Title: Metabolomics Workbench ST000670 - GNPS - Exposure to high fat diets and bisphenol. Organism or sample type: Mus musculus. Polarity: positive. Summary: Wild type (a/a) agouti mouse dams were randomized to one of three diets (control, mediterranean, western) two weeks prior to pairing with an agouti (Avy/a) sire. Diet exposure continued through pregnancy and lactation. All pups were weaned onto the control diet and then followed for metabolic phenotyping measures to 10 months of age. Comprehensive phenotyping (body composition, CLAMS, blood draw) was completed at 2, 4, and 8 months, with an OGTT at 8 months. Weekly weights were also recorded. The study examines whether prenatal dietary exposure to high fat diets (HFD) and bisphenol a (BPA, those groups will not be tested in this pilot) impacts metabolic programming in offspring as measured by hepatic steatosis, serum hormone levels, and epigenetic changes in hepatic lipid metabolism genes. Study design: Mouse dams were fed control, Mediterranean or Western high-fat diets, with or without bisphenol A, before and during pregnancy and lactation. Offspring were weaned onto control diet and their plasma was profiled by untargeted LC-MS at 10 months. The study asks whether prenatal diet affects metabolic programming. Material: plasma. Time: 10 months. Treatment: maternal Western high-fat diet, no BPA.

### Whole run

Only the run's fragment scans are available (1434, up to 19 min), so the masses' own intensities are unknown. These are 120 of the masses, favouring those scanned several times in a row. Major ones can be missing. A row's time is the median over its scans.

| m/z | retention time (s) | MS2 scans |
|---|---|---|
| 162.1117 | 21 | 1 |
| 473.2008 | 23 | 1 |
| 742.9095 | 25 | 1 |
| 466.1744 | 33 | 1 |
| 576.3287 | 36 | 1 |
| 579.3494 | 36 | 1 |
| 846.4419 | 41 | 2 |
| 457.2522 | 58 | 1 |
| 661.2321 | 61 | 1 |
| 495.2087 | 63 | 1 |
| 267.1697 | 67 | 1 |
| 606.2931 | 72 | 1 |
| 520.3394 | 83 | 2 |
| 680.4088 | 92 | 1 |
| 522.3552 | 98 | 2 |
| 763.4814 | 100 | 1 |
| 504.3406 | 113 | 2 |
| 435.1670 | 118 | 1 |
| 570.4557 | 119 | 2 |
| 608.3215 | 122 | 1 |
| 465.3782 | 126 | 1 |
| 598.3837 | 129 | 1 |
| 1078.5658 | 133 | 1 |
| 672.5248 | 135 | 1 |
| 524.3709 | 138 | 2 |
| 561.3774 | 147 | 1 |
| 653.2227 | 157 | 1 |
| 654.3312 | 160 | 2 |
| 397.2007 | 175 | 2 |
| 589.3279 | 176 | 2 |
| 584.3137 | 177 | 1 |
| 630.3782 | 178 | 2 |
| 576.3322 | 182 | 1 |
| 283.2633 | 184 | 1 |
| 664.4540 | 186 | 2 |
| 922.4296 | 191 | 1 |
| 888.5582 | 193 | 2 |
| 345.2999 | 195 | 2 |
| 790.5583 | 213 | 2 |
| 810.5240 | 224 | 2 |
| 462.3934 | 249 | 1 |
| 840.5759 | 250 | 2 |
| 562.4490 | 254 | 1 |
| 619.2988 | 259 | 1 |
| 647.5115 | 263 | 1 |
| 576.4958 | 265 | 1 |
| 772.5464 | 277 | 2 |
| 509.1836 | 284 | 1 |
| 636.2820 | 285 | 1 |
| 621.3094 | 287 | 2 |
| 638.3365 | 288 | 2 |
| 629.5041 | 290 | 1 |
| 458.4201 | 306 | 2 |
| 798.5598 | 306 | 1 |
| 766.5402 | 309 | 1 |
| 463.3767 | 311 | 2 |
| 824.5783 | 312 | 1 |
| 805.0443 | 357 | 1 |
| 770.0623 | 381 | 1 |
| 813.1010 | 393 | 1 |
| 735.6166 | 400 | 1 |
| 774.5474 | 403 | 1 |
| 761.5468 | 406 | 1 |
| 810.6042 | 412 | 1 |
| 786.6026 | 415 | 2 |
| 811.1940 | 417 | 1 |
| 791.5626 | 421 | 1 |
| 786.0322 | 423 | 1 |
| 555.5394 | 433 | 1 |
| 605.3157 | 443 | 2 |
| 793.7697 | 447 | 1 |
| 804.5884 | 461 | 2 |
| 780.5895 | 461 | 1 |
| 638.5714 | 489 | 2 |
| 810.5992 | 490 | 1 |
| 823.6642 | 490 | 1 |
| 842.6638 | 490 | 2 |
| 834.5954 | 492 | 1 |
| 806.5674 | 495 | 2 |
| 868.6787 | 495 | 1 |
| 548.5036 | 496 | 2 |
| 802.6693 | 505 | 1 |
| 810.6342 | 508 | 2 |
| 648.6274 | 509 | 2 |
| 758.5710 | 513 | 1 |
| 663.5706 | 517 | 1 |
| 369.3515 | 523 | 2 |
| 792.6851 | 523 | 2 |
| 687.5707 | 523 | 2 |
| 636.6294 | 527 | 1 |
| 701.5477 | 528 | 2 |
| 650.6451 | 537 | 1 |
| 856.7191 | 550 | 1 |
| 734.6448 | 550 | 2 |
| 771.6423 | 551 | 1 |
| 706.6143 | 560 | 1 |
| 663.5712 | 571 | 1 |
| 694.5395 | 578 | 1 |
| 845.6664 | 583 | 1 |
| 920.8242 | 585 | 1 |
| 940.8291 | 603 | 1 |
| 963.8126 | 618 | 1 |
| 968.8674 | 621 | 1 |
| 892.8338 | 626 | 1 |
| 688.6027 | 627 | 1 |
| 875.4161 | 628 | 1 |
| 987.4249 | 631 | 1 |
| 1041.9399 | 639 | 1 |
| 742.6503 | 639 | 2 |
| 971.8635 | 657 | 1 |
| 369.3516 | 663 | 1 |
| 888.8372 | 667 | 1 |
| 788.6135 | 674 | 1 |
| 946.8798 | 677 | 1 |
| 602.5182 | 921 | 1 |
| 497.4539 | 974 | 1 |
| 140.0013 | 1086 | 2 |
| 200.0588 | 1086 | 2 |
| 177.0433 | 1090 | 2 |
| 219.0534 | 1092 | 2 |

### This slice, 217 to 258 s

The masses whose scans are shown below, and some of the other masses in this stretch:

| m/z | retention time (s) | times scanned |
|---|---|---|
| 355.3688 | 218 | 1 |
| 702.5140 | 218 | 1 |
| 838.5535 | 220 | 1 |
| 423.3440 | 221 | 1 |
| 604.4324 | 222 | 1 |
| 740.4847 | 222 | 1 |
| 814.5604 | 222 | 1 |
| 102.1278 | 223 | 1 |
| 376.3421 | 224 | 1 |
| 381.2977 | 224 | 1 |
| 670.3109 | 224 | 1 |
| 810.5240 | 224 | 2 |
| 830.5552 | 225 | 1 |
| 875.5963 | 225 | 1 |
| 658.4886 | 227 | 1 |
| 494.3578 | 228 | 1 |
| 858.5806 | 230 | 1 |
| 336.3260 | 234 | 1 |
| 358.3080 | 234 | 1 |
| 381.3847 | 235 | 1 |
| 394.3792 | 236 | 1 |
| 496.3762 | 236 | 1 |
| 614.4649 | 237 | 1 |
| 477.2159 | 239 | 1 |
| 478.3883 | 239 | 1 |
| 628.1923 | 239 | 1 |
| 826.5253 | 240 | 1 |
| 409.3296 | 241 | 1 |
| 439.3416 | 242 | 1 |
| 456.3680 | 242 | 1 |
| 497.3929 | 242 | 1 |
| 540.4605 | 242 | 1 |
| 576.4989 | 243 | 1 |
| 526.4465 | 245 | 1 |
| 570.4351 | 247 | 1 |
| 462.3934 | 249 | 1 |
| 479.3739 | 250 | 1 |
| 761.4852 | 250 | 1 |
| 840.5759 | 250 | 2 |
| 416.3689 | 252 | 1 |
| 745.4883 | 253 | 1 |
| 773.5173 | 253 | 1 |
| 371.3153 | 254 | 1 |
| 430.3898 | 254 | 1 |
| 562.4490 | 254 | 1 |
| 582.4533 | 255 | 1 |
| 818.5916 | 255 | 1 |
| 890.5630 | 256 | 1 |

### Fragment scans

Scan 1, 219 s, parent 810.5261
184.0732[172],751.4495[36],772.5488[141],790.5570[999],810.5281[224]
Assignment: Tentative composition C42H78NNaO10P+. Another ion of the same compound would help confirm this. Some main peaks are unassigned, so the spectrum may be mixed.

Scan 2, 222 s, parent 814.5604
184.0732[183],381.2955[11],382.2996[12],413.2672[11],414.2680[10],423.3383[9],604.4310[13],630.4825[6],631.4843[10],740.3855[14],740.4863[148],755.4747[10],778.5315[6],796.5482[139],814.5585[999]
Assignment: Tentatively the lipid PC 36:4;O2 (C44H80NO10P, [M+H]+). (p = 0.68).
Peaks:
- 814.5585 precursor
- 796.5482 C44H79NO9P+ (loss of H2O)
- 740.4863 C40H71NO9P+ (loss of C4H10O)
- 631.4843 C39H68O4P+

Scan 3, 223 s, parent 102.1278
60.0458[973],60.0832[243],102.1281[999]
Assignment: Tentative composition C6H16N+.

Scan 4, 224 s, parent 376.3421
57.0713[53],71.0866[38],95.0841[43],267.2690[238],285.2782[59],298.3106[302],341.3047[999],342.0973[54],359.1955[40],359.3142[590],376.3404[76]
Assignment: Composition C21H46NO4+; not identified further. (p = 1.00). Class: Glycerolipids.
Peaks:
- 376.3404 precursor
- 359.3142 C21H43O4+ (loss of NH3)
- 341.3047 C21H41O3+ (loss of H2O + NH3)
- 298.3106 C19H40NO+ (loss of C2H6O3)
- 285.2782 C18H37O2+ (loss of C3H9NO2)
- 267.2690 C18H35O+

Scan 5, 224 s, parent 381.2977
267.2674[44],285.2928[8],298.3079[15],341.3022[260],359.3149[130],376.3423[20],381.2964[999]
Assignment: Composition C21H42NaO4+; not identified further. Another ion of the same compound would help confirm this.

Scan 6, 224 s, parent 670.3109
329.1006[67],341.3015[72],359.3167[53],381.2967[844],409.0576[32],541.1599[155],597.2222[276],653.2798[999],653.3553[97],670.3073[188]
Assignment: Ion C37H42F2N7OS+; neutral C37H41F2N7OS, RDBE 20; structure open.
Peaks:
- 670.3073 precursor
- 597.2222 C33H31F2N6OS+ (loss of C4H11N)
- 541.1599 C29H23F2N6OS+

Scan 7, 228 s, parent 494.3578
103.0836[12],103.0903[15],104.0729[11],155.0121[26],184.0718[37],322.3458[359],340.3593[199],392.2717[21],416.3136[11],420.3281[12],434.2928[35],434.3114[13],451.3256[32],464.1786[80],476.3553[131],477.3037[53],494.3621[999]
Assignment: Tentatively the lipid LPE O-20:1 (C25H52NO6P, [M+H]+). A better scan would help confirm this. (p = 0.65).
Peaks:
- 494.3621 precursor
- 340.3593 C22H46NO+
- 322.3458 C22H44N+

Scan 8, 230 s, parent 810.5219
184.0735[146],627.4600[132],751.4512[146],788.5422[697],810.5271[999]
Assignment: Tentative composition C42H78NNaO10P+. Another ion of the same compound would help confirm this.

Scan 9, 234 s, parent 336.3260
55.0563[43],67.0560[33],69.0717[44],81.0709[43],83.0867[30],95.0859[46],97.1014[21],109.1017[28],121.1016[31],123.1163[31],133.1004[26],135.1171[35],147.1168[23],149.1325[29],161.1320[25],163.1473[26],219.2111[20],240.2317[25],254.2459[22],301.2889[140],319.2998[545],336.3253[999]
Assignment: Composition C22H42NO+; not identified further. (p = 0.99).
Peaks:
- 336.3253 precursor
- 319.2998 C22H39O+ (loss of NH3)
- 301.2889 C22H37+ (loss of H2O + NH3)
- 240.2317 C15H30NO+ (loss of C7H12)
- 161.1320 C12H17+
- 149.1325 C11H17+
- 147.1168 C11H15+
- 135.1171 C10H15+
- 123.1163 C9H15+
- 121.1016 C9H13+
- 109.1017 C8H13+
- 95.0859 C7H11+
- 83.0867 C6H11+
- 81.0709 C6H9+

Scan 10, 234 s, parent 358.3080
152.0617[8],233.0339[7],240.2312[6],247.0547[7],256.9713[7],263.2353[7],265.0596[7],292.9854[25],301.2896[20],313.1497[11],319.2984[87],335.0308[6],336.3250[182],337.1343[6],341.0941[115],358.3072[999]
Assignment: Composition C22H41NNaO+; not identified further. Another ion of the same compound would help confirm this.

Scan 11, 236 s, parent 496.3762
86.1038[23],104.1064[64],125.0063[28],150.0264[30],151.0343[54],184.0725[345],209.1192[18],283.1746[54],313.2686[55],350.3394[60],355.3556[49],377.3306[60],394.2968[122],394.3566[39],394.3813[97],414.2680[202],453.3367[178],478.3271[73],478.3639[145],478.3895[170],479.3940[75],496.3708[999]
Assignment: Mass differences fit C2H8NO4P to 355.3556. Fragments with one fitting formula: 104.1064 C5H14NO+. Possible markers: 104.1064 (choline). No formula scored well. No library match.

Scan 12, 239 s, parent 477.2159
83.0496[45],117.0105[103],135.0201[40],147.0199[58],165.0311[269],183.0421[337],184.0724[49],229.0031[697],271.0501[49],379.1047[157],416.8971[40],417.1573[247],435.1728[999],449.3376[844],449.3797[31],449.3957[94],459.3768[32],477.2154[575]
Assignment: Tentative composition C22H39O7P2+. (p = 0.74).
Peaks:
- 477.2154 precursor
- 435.1728 C19H33O7P2+ (loss of C3H6)
- 417.1573 C19H31O6P2+ (loss of C3H8O)
- 271.0501 C8H17O6P2+
- 229.0031 C5H11O6P2+
- 165.0311 C5H10O4P+
- 147.0199 C5H8O3P+
- 135.0201 C4H8O3P+
- 83.0496 C5H7O+

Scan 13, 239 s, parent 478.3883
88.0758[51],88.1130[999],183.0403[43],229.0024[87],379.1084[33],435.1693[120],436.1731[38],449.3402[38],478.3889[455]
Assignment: Fragments with one fitting formula: 88.1130 C5H14N+, 88.0758 C4H10NO+. Ranked ion formulas (unconfirmed): C29H52NO4+ 0.42. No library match.

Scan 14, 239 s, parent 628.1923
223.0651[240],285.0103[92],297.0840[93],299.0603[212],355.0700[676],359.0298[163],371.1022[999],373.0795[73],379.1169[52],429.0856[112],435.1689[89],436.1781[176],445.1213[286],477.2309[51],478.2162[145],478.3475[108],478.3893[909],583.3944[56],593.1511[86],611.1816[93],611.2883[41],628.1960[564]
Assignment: Likely siloxane background ion. (p = 0.95)

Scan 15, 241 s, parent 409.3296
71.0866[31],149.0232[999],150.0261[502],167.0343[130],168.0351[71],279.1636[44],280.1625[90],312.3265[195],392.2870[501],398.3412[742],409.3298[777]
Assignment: Tentative composition C23H46NaO4+. Another ion of the same compound would help confirm this.

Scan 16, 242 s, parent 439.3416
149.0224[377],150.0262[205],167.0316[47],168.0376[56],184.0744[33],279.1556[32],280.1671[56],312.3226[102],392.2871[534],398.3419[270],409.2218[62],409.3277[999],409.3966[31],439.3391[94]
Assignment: Tentative composition C26H47O5+. Another ion of the same compound would help confirm this.

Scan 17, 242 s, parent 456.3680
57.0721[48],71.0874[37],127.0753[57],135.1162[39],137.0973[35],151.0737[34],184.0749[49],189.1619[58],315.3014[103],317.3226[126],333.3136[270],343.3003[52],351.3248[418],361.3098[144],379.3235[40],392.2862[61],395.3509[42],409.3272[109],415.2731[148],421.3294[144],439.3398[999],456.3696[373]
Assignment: Tentative composition C26H50NO5+. The call may need more than this one scan.

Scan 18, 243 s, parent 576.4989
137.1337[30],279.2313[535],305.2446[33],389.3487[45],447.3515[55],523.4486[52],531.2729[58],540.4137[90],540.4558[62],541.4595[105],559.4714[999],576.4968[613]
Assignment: Likely formula C36H62O4 ([M+NH4]+, ion C36H66NO4+). (p = 0.95).
Peaks:
- 576.4968 precursor
- 559.4714 C36H63O4+ (loss of NH3)
- 541.4595 C36H61O3+ (loss of H2O + NH3)
- 279.2313 C18H31O2+

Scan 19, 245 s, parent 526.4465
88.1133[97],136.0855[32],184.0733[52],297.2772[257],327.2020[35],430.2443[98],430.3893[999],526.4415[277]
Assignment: Fragments with one fitting formula: 88.1133 C5H14N+. Ranked ion formulas (unconfirmed): C31H60NO5+ 0.54. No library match.

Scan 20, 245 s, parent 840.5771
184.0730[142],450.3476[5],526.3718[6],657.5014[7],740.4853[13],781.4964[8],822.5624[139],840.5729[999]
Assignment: Tentatively the lipid PC 38:5;O2 (C46H82NO10P, [M+H]+). A better scan would help confirm this. (p = 0.66).
Peaks:
- 840.5729 precursor
- 822.5624 C46H81NO9P+ (loss of H2O)
- 740.4853 C40H71NO9P+
- 657.5014 C41H70O4P+

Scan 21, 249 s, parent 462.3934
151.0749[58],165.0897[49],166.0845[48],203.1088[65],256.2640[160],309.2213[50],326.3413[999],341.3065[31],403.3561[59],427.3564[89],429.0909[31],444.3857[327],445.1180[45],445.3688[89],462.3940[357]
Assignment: Tentative composition C29H52NO3+. A better scan would help confirm this. (p = 0.87).
Peaks:
- 462.3940 precursor
- 445.3688 C29H49O3+ (loss of NH3)
- 444.3857 C29H50NO2+ (loss of H2O)
- 427.3564 C29H47O2+ (loss of H2O + NH3)
- 403.3561 C27H47O2+ (loss of C2H5NO)
- 326.3413 C21H44NO+
- 256.2640 C16H34NO+
- 151.0749 C9H11O2+

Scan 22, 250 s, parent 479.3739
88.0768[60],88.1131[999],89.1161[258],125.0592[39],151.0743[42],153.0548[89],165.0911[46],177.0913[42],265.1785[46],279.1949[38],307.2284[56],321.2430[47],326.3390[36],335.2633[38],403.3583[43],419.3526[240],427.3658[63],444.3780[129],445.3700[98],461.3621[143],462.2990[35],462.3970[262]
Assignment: Mass differences fit C2H4O2 to 419.3526. Fragments with one fitting formula: 88.1131 C5H14N+, 88.0768 C4H10NO+. No formula scored well. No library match.

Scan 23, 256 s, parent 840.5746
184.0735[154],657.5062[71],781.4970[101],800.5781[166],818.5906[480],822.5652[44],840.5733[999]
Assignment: Tentative composition C46H83NO10P+. A better scan would help confirm this.

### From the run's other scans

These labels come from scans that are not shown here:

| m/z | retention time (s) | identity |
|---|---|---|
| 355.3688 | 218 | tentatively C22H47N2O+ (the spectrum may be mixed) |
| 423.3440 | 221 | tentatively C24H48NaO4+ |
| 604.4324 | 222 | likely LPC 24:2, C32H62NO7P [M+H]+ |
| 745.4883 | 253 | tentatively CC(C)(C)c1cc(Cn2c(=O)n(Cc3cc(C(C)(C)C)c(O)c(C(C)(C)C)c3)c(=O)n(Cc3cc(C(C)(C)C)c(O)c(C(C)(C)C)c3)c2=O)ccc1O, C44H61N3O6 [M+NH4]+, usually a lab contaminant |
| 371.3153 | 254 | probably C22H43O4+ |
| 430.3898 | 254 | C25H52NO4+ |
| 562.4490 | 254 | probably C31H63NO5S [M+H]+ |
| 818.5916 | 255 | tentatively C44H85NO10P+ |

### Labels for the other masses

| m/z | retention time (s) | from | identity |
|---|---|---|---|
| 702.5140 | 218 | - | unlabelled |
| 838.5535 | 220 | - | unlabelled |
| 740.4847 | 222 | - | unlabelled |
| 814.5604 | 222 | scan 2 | tentatively PC 36:4;O2, C44H80NO10P [M+H]+ |
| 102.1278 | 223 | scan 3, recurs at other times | tentatively C6H16N+ (perhaps background, or a peak's tail) |
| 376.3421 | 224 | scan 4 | C21H46NO4+ |
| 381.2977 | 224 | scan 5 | probably C21H42NaO4+ |
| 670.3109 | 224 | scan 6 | C37H42F2N7OS+ |
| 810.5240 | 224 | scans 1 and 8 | tentatively C42H78NNaO10P+ (the spectrum may be mixed) |
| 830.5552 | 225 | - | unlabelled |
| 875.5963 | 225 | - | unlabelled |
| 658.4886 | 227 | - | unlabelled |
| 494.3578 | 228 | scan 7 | tentatively LPE O-20:1, C25H52NO6P [M+H]+ |
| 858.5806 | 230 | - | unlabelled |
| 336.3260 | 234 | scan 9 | C22H42NO+ |
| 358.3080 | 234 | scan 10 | probably C22H41NNaO+ |
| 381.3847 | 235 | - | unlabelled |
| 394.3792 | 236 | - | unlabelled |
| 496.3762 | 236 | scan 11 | unlabelled |
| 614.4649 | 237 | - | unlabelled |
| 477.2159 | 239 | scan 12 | tentatively C22H39O7P2+ |
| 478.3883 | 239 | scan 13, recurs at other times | unlabelled (perhaps background, or a peak's tail) |
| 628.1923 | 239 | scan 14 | probably a siloxane background ion |
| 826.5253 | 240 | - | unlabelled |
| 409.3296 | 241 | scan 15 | tentatively C23H46NaO4+ |
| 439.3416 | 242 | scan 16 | tentatively C26H47O5+ |
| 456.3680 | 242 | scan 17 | tentatively C26H50NO5+ |
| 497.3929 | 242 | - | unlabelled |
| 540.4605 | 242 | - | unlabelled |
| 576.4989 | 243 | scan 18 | probably C36H62O4 [M+NH4]+ |
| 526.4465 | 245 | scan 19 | unlabelled |
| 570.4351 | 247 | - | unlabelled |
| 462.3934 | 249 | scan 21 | tentatively C29H52NO3+ |
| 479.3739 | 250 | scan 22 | unlabelled |
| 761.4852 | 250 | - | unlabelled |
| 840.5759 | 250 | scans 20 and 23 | tentatively PC 38:5;O2, C46H82NO10P [M+H]+ |
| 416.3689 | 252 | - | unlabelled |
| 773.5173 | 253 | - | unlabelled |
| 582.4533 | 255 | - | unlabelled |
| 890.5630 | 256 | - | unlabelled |